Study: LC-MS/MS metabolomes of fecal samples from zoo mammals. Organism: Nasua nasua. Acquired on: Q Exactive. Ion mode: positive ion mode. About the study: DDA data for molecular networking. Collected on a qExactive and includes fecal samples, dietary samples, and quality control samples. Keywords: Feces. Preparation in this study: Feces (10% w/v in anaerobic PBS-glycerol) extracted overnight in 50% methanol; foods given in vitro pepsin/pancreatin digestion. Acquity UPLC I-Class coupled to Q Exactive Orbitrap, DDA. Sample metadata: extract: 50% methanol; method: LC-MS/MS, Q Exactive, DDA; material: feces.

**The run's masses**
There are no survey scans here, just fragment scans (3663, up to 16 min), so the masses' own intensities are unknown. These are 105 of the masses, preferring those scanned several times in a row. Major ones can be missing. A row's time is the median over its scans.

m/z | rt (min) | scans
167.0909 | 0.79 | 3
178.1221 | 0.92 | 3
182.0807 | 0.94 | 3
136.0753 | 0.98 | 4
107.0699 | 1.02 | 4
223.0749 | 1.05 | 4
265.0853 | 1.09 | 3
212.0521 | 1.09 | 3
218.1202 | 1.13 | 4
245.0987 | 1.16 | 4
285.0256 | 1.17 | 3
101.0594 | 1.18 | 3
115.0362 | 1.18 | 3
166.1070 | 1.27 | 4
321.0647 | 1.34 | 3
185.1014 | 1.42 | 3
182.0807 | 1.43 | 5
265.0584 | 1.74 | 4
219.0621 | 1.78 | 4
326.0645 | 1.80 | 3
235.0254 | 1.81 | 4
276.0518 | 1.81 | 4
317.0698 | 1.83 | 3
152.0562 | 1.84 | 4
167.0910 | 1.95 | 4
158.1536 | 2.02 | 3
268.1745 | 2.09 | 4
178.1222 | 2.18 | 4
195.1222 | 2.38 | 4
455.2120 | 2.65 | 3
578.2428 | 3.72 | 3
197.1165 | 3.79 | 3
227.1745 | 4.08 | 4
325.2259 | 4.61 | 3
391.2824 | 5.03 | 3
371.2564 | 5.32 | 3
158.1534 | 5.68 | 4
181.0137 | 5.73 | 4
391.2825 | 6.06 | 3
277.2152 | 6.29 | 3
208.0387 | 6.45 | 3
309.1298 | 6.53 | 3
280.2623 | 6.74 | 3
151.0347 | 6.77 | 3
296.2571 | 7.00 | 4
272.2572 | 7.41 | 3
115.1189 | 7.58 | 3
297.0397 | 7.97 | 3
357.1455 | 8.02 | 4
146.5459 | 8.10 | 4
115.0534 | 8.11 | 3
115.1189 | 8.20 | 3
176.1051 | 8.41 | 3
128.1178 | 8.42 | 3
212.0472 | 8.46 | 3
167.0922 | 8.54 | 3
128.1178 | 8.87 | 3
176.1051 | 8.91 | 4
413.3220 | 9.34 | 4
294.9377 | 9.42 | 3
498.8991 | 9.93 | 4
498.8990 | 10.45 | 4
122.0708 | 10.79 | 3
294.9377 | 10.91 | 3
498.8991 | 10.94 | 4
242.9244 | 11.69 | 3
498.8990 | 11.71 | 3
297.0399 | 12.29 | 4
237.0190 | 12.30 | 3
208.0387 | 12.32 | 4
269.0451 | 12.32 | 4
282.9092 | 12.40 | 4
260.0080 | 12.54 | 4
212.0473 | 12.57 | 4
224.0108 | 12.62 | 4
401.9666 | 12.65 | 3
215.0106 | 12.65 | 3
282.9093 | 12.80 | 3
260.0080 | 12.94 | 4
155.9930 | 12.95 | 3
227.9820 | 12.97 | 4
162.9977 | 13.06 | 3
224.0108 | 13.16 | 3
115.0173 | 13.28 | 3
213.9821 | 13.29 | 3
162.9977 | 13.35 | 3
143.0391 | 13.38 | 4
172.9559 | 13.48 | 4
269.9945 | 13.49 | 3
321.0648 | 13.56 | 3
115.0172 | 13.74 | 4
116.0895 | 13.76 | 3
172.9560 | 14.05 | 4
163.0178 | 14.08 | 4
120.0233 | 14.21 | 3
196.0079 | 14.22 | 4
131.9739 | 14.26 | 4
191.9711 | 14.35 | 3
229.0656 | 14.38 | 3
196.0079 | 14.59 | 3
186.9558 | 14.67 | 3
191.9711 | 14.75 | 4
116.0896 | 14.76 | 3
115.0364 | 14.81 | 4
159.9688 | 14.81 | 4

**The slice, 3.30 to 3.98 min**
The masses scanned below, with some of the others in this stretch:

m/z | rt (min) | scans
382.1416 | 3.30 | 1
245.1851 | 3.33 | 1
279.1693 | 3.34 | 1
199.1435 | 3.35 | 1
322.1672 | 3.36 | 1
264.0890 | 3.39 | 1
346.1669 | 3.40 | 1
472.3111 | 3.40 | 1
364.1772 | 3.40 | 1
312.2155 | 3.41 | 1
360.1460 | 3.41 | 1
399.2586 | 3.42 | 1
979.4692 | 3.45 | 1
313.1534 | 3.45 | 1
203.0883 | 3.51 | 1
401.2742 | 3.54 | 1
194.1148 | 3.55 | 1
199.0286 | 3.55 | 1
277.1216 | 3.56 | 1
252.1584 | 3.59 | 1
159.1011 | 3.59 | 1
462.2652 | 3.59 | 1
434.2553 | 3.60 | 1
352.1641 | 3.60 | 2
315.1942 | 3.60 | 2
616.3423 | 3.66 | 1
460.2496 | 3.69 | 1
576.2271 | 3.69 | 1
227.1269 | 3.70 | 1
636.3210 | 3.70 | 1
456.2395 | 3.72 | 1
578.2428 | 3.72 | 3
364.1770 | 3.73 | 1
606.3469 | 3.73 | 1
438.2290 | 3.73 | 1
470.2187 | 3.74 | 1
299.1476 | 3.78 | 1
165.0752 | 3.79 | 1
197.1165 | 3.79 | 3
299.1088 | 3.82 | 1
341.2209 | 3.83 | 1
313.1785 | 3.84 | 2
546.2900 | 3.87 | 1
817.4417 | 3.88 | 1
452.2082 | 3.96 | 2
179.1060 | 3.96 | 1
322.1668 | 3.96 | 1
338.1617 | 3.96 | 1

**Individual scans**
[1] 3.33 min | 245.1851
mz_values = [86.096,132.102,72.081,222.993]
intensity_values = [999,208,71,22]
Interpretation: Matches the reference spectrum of H-Leu-Ile-OH. Formula C12H24N2O3, ion [M+H]+, structure CCC(C)C(NC(=O)C(N)CC(C)C)C(=O)O. Isomers are not excluded. Compound class: Carboxylic acids and derivatives.
Peak assignments:
132.102: C6H14NO2+
86.096: C5H12N+
72.081: C4H10N+

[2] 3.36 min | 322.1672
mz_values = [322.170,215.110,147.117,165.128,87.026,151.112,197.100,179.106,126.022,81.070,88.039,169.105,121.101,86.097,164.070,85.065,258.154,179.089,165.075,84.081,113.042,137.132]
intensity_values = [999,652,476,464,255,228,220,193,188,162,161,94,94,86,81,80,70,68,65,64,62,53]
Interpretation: Likely formula C14H27NO5S ([M+H]+, ion C14H28NO5S+). This scan alone may not settle the call. (p = 0.70).
Peak assignments:
322.170: precursor
215.110: C11H19O2S+
197.100: C11H17OS+
179.106: C11H15O2+
179.089: C11H15S+
169.105: C10H17S+
165.128: C11H17O+
165.075: C6H13O5+
164.070: C9H10NO2+
151.112: C10H15O+
147.117: C11H15+
137.132: C10H17+
126.022: C2H8NO3S+
121.101: C9H13+
113.042: C6H9S+
88.039: C3H6NO2+
87.026: C4H7S+
86.097: C5H12N+
85.065: C5H9O+
84.081: C5H10N+
81.070: C6H9+
Ranked candidates for C14H27NO5S [M+H]+:
CC(=O)CCCCCCCCCC(=O)NCCS(=O)(=O)O (in silico): 12%
none of these: 88%

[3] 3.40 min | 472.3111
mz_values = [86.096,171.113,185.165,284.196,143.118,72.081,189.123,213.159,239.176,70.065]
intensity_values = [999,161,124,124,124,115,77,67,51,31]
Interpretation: Likely formula C22H41N5O6 ([M+H]+, ion C22H42N5O6+). (p = 0.95).
Peak assignments:
284.196: C14H26N3O3+
239.176: C13H23N2O2+
213.159: C11H21N2O2+
189.123: C8H17N2O3+
185.165: C10H21N2O+
171.113: C8H15N2O2+
143.118: C7H15N2O+
86.096: C5H12N+
72.081: C4H10N+

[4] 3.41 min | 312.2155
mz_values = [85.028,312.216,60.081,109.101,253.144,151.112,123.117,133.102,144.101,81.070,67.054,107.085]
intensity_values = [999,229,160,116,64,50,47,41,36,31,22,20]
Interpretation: acylcarnitine; CAR 10:2; C17H29NO4; [M+H]+. The chain is known only by its carbons and double bonds.
Peak assignments:
312.216: precursor
253.144: C14H21O4+ (loss of C3H9N)
151.112: C10H15O+
133.102: C10H13+
123.117: C9H15+
109.101: C8H13+
85.028: C4H5O2+
60.081: C3H10N+

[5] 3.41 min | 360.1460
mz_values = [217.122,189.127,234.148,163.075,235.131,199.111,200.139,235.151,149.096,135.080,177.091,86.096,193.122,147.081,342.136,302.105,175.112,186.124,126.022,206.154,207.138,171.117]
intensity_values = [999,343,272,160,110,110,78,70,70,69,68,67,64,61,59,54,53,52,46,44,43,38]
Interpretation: Ion formula C16H26NO6S+; adduct and structure open. (p = 0.95).
Peak assignments:
342.136: C16H24NO5S+ (loss of H2O)
302.105: C13H20NO5S+ (loss of C3H6O)
234.148: C14H20NO2+
217.122: C14H17O2+
207.138: C13H19O2+
206.154: C13H20NO+
199.111: C14H15O+
193.122: C12H17O2+
189.127: C13H17O+
177.091: C11H13O2+
175.112: C12H15O+
163.075: C10H11O2+
149.096: C10H13O+
147.081: C10H11O+
135.080: C9H11O+
126.022: C2H8NO3S+
86.096: C5H12N+

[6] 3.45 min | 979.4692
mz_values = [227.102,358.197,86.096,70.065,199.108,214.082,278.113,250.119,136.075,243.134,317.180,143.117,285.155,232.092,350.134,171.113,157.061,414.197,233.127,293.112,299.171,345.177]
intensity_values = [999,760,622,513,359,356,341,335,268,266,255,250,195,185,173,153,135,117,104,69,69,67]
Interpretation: Small ions: 171.113 C8H15N2O2+, 157.061 C6H9N2O3+, 143.117 C7H15N2O+, 136.075 C8H10NO+, 86.096 C5H12N+, 70.065 C4H8N+.

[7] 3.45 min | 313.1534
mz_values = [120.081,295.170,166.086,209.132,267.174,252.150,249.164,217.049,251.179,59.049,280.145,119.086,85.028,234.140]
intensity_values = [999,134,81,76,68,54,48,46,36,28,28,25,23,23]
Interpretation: [M+H]+ of C18H20N2O3; probably Phe-Phe, NC(Cc1ccccc1)C(=O)NC(Cc1ccccc1)C(=O)O or a near isomer. (p = 0.79). Class: Carboxylic acids and derivatives.
Peak assignments:
209.132: C16H17+
166.086: C9H12NO2+
120.081: C8H10N+

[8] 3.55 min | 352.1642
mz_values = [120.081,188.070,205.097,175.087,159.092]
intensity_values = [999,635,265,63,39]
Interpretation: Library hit: H-phe-trp-oh; C20H21N3O3; [M+H]+; NC(Cc1ccccc1)C(=O)NC(Cc1c[nH]c2ccccc12)C(=O)O. Belongs to Organic acids and derivatives / Carboxylic acids and derivatives.
Peak assignments:
205.097: C11H13N2O2+ (*NC(Cc1c[nH]c2ccccc12)C(=O)O)
188.070: C11H10NO2+ (*C(Cc1c[nH]c2ccccc12)C(=O)O)
175.087: C10H11N2O+
159.092: C10H11N2+ tryptophan immonium
120.081: C8H10N+ phenylalanine immonium

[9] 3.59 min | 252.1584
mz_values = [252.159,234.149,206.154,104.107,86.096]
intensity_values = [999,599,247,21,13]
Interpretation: Likely formula C14H21NO3 ([M+H]+, ion C14H22NO3+). (p = 0.91).
Peak assignments:
252.159: precursor
234.149: C14H20NO2+ (loss of H2O)
206.154: C13H20NO+ (loss of CH2O2)
Ranked candidates for C14H21NO3 [M+H]+:
2-[(2-hydroxy-2-phenylethyl)amino]-4-methylpentanoic acid, CC(C)CC(NCC(O)c1ccccc1)C(=O)O: 11%
CCCCN1CCC2C=CCC(C(=O)O)C2C1=O: 5%
none of these: 84%

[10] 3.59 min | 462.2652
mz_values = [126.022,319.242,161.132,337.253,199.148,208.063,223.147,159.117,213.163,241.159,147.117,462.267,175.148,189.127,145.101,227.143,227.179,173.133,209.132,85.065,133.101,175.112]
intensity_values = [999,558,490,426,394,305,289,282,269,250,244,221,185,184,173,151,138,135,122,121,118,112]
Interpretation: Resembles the [M+H-2H2O]+ spectrum of Taurodeoxycholic acid (CC(CCC(=O)NCCS(=O)(=O)O)C1CCC2C3CCC4CC(O)CCC4(C)C3CC(O)C12C, m/z 464.2829); the precursor differs by -H2. (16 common, 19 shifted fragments) That gives C26H40NO4S+. The link is tentative.
Peak assignments:
462.267: precursor
337.253: C24H33O+
319.242: C24H31+
241.159: C17H21O+
227.179: C17H23+
227.143: C16H19O+
223.147: C17H19+
213.163: C16H21+
209.132: C16H17+
208.063: C7H14NO4S+
199.148: C15H19+
175.148: C13H19+
175.112: C12H15O+
173.133: C13H17+
161.132: C12H17+
159.117: C12H15+
147.117: C11H15+
145.101: C11H13+
133.101: C10H13+
126.022: C2H8NO3S+

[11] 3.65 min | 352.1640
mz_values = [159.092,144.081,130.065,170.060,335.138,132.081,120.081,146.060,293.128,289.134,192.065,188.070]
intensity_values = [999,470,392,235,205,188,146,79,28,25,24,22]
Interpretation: Trp-Phe, C20H21N3O3, [M+H]+, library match (level 2). SMILES NC(Cc1c[nH]c2ccccc12)C(=O)NC(Cc1ccccc1)C(=O)O Stereochemistry is not determined. Compound class: Organic acids and derivatives / Carboxylic acids and derivatives.
Peak assignments:
335.138: C20H19N2O3+ (loss of NH3)
293.128: C18H17N2O2+ (loss of C2H5NO)
289.134: C19H17N2O+ (loss of CH5NO2)
192.065: C10H10NO3+ (*C(=O)NC(Cc1ccccc1)C(=O)O)
188.070: C11H10NO2+
170.060: C11H8NO+
159.092: C10H11N2+ tryptophan immonium
146.060: C9H8NO+
144.081: C10H10N+
132.081: C9H10N+ (*Cc1c[nH]c2ccccc12)
130.065: C9H8N+ indolylmethyl (quinolinium)
120.081: C8H10N+ phenylalanine immonium

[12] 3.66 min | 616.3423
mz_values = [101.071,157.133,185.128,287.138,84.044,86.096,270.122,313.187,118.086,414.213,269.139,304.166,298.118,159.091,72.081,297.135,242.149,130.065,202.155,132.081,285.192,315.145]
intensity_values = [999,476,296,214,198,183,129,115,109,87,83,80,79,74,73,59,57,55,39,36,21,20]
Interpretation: Likely formula C30H45N7O7 ([M+H]+, ion C30H46N7O7+). (p = 0.99).
Peak assignments:
414.213: C21H28N5O4+
313.187: C14H25N4O4+
304.166: C16H22N3O3+
298.118: C16H16N3O3+
297.135: C16H17N4O2+
287.138: C16H19N2O3+
270.122: C13H14N6O+•
242.149: C11H20N3O3+
185.128: C9H17N2O2+
159.091: C10H11N2+
157.133: C8H17N2O+
130.065: C9H8N+
118.086: C5H12NO2+
101.071: C4H9N2O+
86.096: C5H12N+
84.044: C4H6NO+
72.081: C4H10N+

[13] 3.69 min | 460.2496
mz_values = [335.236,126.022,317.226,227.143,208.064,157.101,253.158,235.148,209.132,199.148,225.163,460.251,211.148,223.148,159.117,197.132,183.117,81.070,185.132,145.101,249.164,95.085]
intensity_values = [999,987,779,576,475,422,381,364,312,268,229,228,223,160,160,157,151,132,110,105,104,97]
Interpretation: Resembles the [M+H-2H2O]+ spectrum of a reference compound (CC(CCC(=O)NCCS(=O)(=O)O)C1CCC2C3C(O)CC4CC(=O)CCC4(C)C3CC(O)C12C, m/z 478.2622); the precursor differs by -H2O. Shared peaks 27, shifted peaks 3. That gives C26H38NO4S+. The link is tentative.
Peak assignments:
460.251: precursor
335.236: C24H31O+
317.226: C24H29+
253.158: C18H21O+
249.164: C19H21+
235.148: C18H19+
227.143: C16H19O+
225.163: C17H21+
223.148: C17H19+
211.148: C16H19+
209.132: C16H17+
208.064: C7H14NO4S+
199.148: C15H19+
197.132: C15H17+
185.132: C14H17+
183.117: C14H15+
159.117: C12H15+
157.101: C12H13+
145.101: C11H13+
126.022: C2H8NO3S+

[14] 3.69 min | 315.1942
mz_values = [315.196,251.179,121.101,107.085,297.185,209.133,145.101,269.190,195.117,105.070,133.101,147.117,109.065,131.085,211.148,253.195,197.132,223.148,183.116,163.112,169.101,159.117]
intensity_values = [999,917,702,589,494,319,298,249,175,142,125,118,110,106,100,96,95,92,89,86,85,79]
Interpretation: Ion formula C20H27O3+; adduct and structure open. (p = 1.00).
Peak assignments:
315.196: precursor
297.185: C20H25O2+ (loss of H2O)
269.190: C19H25O+ (loss of CH2O2)
253.195: C19H25+ (loss of CH2O3)
251.179: C19H23+ (loss of CH2O2 + H2O)
223.148: C17H19+ (loss of C3H8O3)
211.148: C16H19+
209.133: C16H17+
197.132: C15H17+
195.117: C15H15+
183.116: C14H15+
169.101: C13H13+
163.112: C11H15O+
159.117: C12H15+
147.117: C11H15+
145.101: C11H13+
133.101: C10H13+
131.085: C10H11+
121.101: C9H13+
109.065: C7H9O+
107.085: C8H11+
105.070: C8H9+

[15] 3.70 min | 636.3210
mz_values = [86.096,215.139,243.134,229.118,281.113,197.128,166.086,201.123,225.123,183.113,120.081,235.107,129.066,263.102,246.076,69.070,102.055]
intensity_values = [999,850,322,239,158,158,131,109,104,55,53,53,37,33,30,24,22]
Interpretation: Ion formula C30H46N5O10+; adduct and structure open. (p = 0.99).
Peak assignments:
281.113: C13H17N2O5+
243.134: C11H19N2O4+
235.107: C12H15N2O3+
229.118: C10H17N2O4+
225.123: C11H17N2O3+
215.139: C10H19N2O3+
201.123: C9H17N2O3+
197.128: C10H17N2O2+
183.113: C9H15N2O2+
166.086: C9H12NO2+
120.081: C8H10N+
86.096: C5H12N+

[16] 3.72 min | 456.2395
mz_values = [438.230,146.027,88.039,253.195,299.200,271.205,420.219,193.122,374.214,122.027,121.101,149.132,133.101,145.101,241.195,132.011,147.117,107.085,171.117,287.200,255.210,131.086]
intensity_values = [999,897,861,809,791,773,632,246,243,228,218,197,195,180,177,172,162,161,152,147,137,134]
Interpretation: Ion formula C23H38NO6S+; adduct and structure open. (p = 0.95).
Peak assignments:
438.230: C23H36NO5S+ (loss of H2O)
420.219: C23H34NO4S+ (loss of 2 H2O)
374.214: C22H32NO2S+
299.200: C20H27O2+
287.200: C19H27O2+
271.205: C19H27O+
255.210: C19H27+
253.195: C19H25+
241.195: C18H25+
193.122: C12H17O2+
171.117: C13H15+
149.132: C11H17+
147.117: C11H15+
146.027: C5H8NO2S+
145.101: C11H13+
133.101: C10H13+
132.011: C4H6NO2S+
131.086: C10H11+
122.027: C3H8NO2S+
121.101: C9H13+
107.085: C8H11+
88.039: C3H6NO2+

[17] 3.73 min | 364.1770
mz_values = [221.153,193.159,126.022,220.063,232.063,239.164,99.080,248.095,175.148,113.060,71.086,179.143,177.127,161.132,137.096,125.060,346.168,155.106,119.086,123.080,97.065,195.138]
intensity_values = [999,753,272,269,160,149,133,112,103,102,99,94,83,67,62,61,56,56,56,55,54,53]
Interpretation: Likely formula C16H29NO6S ([M+H]+, ion C16H30NO6S+). (p = 0.92). Class: Fatty Acyls.
Peak assignments:
346.168: C16H28NO5S+ (loss of H2O)
248.095: C10H18NO4S+
239.164: C14H23O3+
232.063: C9H14NO4S+
221.153: C14H21O2+
220.063: C8H14NO4S+
195.138: C12H19O2+
193.159: C13H21O+
179.143: C12H19O+
177.127: C12H17O+
175.148: C13H19+
161.132: C12H17+
155.106: C9H15O2+
137.096: C9H13O+
126.022: C2H8NO3S+
125.060: C7H9O2+
123.080: C8H11O+
119.086: C9H11+
113.060: C6H9O2+
99.080: C6H11O+
97.065: C6H9O+
71.086: C5H11+
Ranked candidates for C16H29NO6S [M+H]+:
CCCCCC(=O)CCC(=O)CCCCC(=O)NCCS(=O)(=O)O (in silico): 15%
CCCCCC(=O)CCCC(=O)CCCC(=O)NCCS(=O)(=O)O (in silico): 3%
none of these: 82%

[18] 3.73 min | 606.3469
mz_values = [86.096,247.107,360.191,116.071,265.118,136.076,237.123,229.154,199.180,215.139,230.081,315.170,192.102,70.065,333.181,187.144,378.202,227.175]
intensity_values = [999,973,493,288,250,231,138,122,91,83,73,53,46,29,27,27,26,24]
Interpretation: Ion formula probably C30H48N5O8+. (p = 0.81).
Peak assignments:
360.191: C19H26N3O4+
315.170: C18H23N2O3+
265.118: C13H17N2O4+
247.107: C13H15N2O3+
237.123: C12H17N2O3+
230.081: C13H12NO3+
229.154: C11H21N2O3+
215.139: C10H19N2O3+
199.180: C11H23N2O+
192.102: C11H14NO2+
136.076: C8H10NO+
116.071: C5H10NO2+
86.096: C5H12N+

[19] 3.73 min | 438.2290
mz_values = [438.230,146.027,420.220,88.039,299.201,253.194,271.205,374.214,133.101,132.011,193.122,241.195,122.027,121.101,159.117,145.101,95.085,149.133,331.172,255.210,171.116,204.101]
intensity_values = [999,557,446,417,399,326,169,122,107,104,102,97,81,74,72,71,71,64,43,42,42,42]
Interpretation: Ion formula C23H36NO5S+; adduct and structure open. (p = 0.98).
Peak assignments:
438.230: precursor
420.220: C23H34NO4S+ (loss of H2O)
374.214: C22H32NO2S+ (loss of CH2O2 + H2O)
331.172: C20H27O2S+
299.201: C20H27O2+
271.205: C19H27O+
255.210: C19H27+
253.194: C19H25+
241.195: C18H25+
204.101: C12H14NO2+
193.122: C12H17O2+
171.116: C13H15+
159.117: C12H15+
149.133: C11H17+
146.027: C5H8NO2S+
145.101: C11H13+
133.101: C10H13+
132.011: C4H6NO2S+
122.027: C3H8NO2S+
121.101: C9H13+
95.085: C7H11+
88.039: C3H6NO2+

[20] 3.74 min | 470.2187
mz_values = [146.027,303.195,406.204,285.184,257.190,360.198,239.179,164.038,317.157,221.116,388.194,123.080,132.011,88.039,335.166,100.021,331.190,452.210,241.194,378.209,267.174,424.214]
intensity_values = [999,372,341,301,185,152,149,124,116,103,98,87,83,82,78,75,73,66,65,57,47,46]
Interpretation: Likely formula C23H35NO7S ([M+H]+, ion C23H36NO7S+). (p = 0.77).
Peak assignments:
452.210: C23H34NO6S+ (loss of H2O)
424.214: C22H34NO5S+ (loss of CH2O2)
406.204: C22H32NO4S+ (loss of CH2O2 + H2O)
388.194: C22H30NO3S+
378.209: C21H32NO3S+ (loss of C2H4O4)
360.198: C21H30NO2S+
335.166: C19H27O3S+
331.190: C20H27O4+
317.157: C19H25O2S+
303.195: C19H27O3+
285.184: C19H25O2+
267.174: C19H23O+
257.190: C18H25O+
241.194: C18H25+
239.179: C18H23+
221.116: C13H17O3+
164.038: C5H10NO3S+
146.027: C5H8NO2S+
132.011: C4H6NO2S+
123.080: C8H11O+
100.021: C4H6NS+
88.039: C3H6NO2+

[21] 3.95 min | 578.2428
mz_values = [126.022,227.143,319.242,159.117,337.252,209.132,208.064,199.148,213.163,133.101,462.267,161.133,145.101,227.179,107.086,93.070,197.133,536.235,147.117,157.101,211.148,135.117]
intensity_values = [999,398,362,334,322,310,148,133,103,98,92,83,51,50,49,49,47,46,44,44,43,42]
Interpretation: Ion formula C26H44NO9S2+; adduct and structure open. (p = 1.00). Class: Steroids and steroid derivatives.
Peak assignments:
536.235: C24H42NO8S2+ (loss of C2H2O)
337.252: C24H33O+
319.242: C24H31+
227.179: C17H23+
227.143: C16H19O+
213.163: C16H21+
211.148: C16H19+
209.132: C16H17+
208.064: C7H14NO4S+
199.148: C15H19+
197.133: C15H17+
161.133: C12H17+
159.117: C12H15+
157.101: C12H13+
147.117: C11H15+
145.101: C11H13+
135.117: C10H15+
133.101: C10H13+
126.022: C2H8NO3S+
107.086: C8H11+
93.070: C7H9+

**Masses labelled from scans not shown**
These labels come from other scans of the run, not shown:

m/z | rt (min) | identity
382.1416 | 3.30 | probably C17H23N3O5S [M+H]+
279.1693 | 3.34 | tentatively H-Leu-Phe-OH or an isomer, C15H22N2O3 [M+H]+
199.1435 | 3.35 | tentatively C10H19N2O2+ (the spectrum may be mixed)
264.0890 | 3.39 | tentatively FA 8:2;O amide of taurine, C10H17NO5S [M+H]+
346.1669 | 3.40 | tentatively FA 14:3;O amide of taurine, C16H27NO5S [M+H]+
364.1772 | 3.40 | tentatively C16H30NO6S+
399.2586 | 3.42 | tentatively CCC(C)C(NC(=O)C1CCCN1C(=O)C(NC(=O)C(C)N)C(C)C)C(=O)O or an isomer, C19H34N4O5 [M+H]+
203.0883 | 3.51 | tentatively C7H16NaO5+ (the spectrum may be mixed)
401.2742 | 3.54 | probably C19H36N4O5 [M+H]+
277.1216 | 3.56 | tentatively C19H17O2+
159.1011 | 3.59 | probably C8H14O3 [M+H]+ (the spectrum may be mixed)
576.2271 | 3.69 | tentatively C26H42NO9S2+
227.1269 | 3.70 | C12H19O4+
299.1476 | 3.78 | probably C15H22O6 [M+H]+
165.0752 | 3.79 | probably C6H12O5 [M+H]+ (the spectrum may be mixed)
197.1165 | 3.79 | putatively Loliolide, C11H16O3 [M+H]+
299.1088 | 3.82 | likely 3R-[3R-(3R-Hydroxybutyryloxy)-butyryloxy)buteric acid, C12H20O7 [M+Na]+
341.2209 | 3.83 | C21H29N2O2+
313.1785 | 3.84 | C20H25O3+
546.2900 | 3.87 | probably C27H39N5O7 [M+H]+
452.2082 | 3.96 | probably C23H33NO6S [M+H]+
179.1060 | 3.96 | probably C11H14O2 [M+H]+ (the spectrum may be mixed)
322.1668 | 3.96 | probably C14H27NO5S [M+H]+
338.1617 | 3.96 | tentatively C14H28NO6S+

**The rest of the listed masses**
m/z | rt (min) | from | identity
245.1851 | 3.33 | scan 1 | putatively H-Leu-Ile-OH or an isomer, C12H24N2O3 [M+H]+
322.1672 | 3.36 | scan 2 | probably C14H27NO5S [M+H]+
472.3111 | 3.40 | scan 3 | probably C22H41N5O6 [M+H]+
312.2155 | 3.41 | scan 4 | CAR 10:2, C17H29NO4 [M+H]+
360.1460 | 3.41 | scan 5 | C16H26NO6S+
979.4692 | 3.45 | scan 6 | unknown
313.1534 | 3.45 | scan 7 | likely Phe-Phe or an isomer, C18H20N2O3 [M+H]+
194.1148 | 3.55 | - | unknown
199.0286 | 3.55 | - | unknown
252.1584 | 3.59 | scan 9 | probably C14H21NO3 [M+H]+
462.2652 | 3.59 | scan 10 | C26H40NO4S+
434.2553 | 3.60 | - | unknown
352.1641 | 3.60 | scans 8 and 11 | putatively H-phe-trp-oh, C20H21N3O3 [M+H]+
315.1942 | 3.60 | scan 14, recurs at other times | C20H27O3+ (perhaps background, or a peak's tail)
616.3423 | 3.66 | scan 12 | probably C30H45N7O7 [M+H]+
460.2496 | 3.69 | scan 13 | C26H38NO4S+
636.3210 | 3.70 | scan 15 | C30H46N5O10+
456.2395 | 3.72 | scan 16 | C23H38NO6S+
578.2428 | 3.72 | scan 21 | C26H44NO9S2+
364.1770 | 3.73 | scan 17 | probably C16H29NO6S [M+H]+
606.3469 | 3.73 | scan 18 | tentatively C30H48N5O8+
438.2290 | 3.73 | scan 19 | C23H36NO5S+
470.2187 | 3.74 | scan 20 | probably C23H35NO7S [M+H]+
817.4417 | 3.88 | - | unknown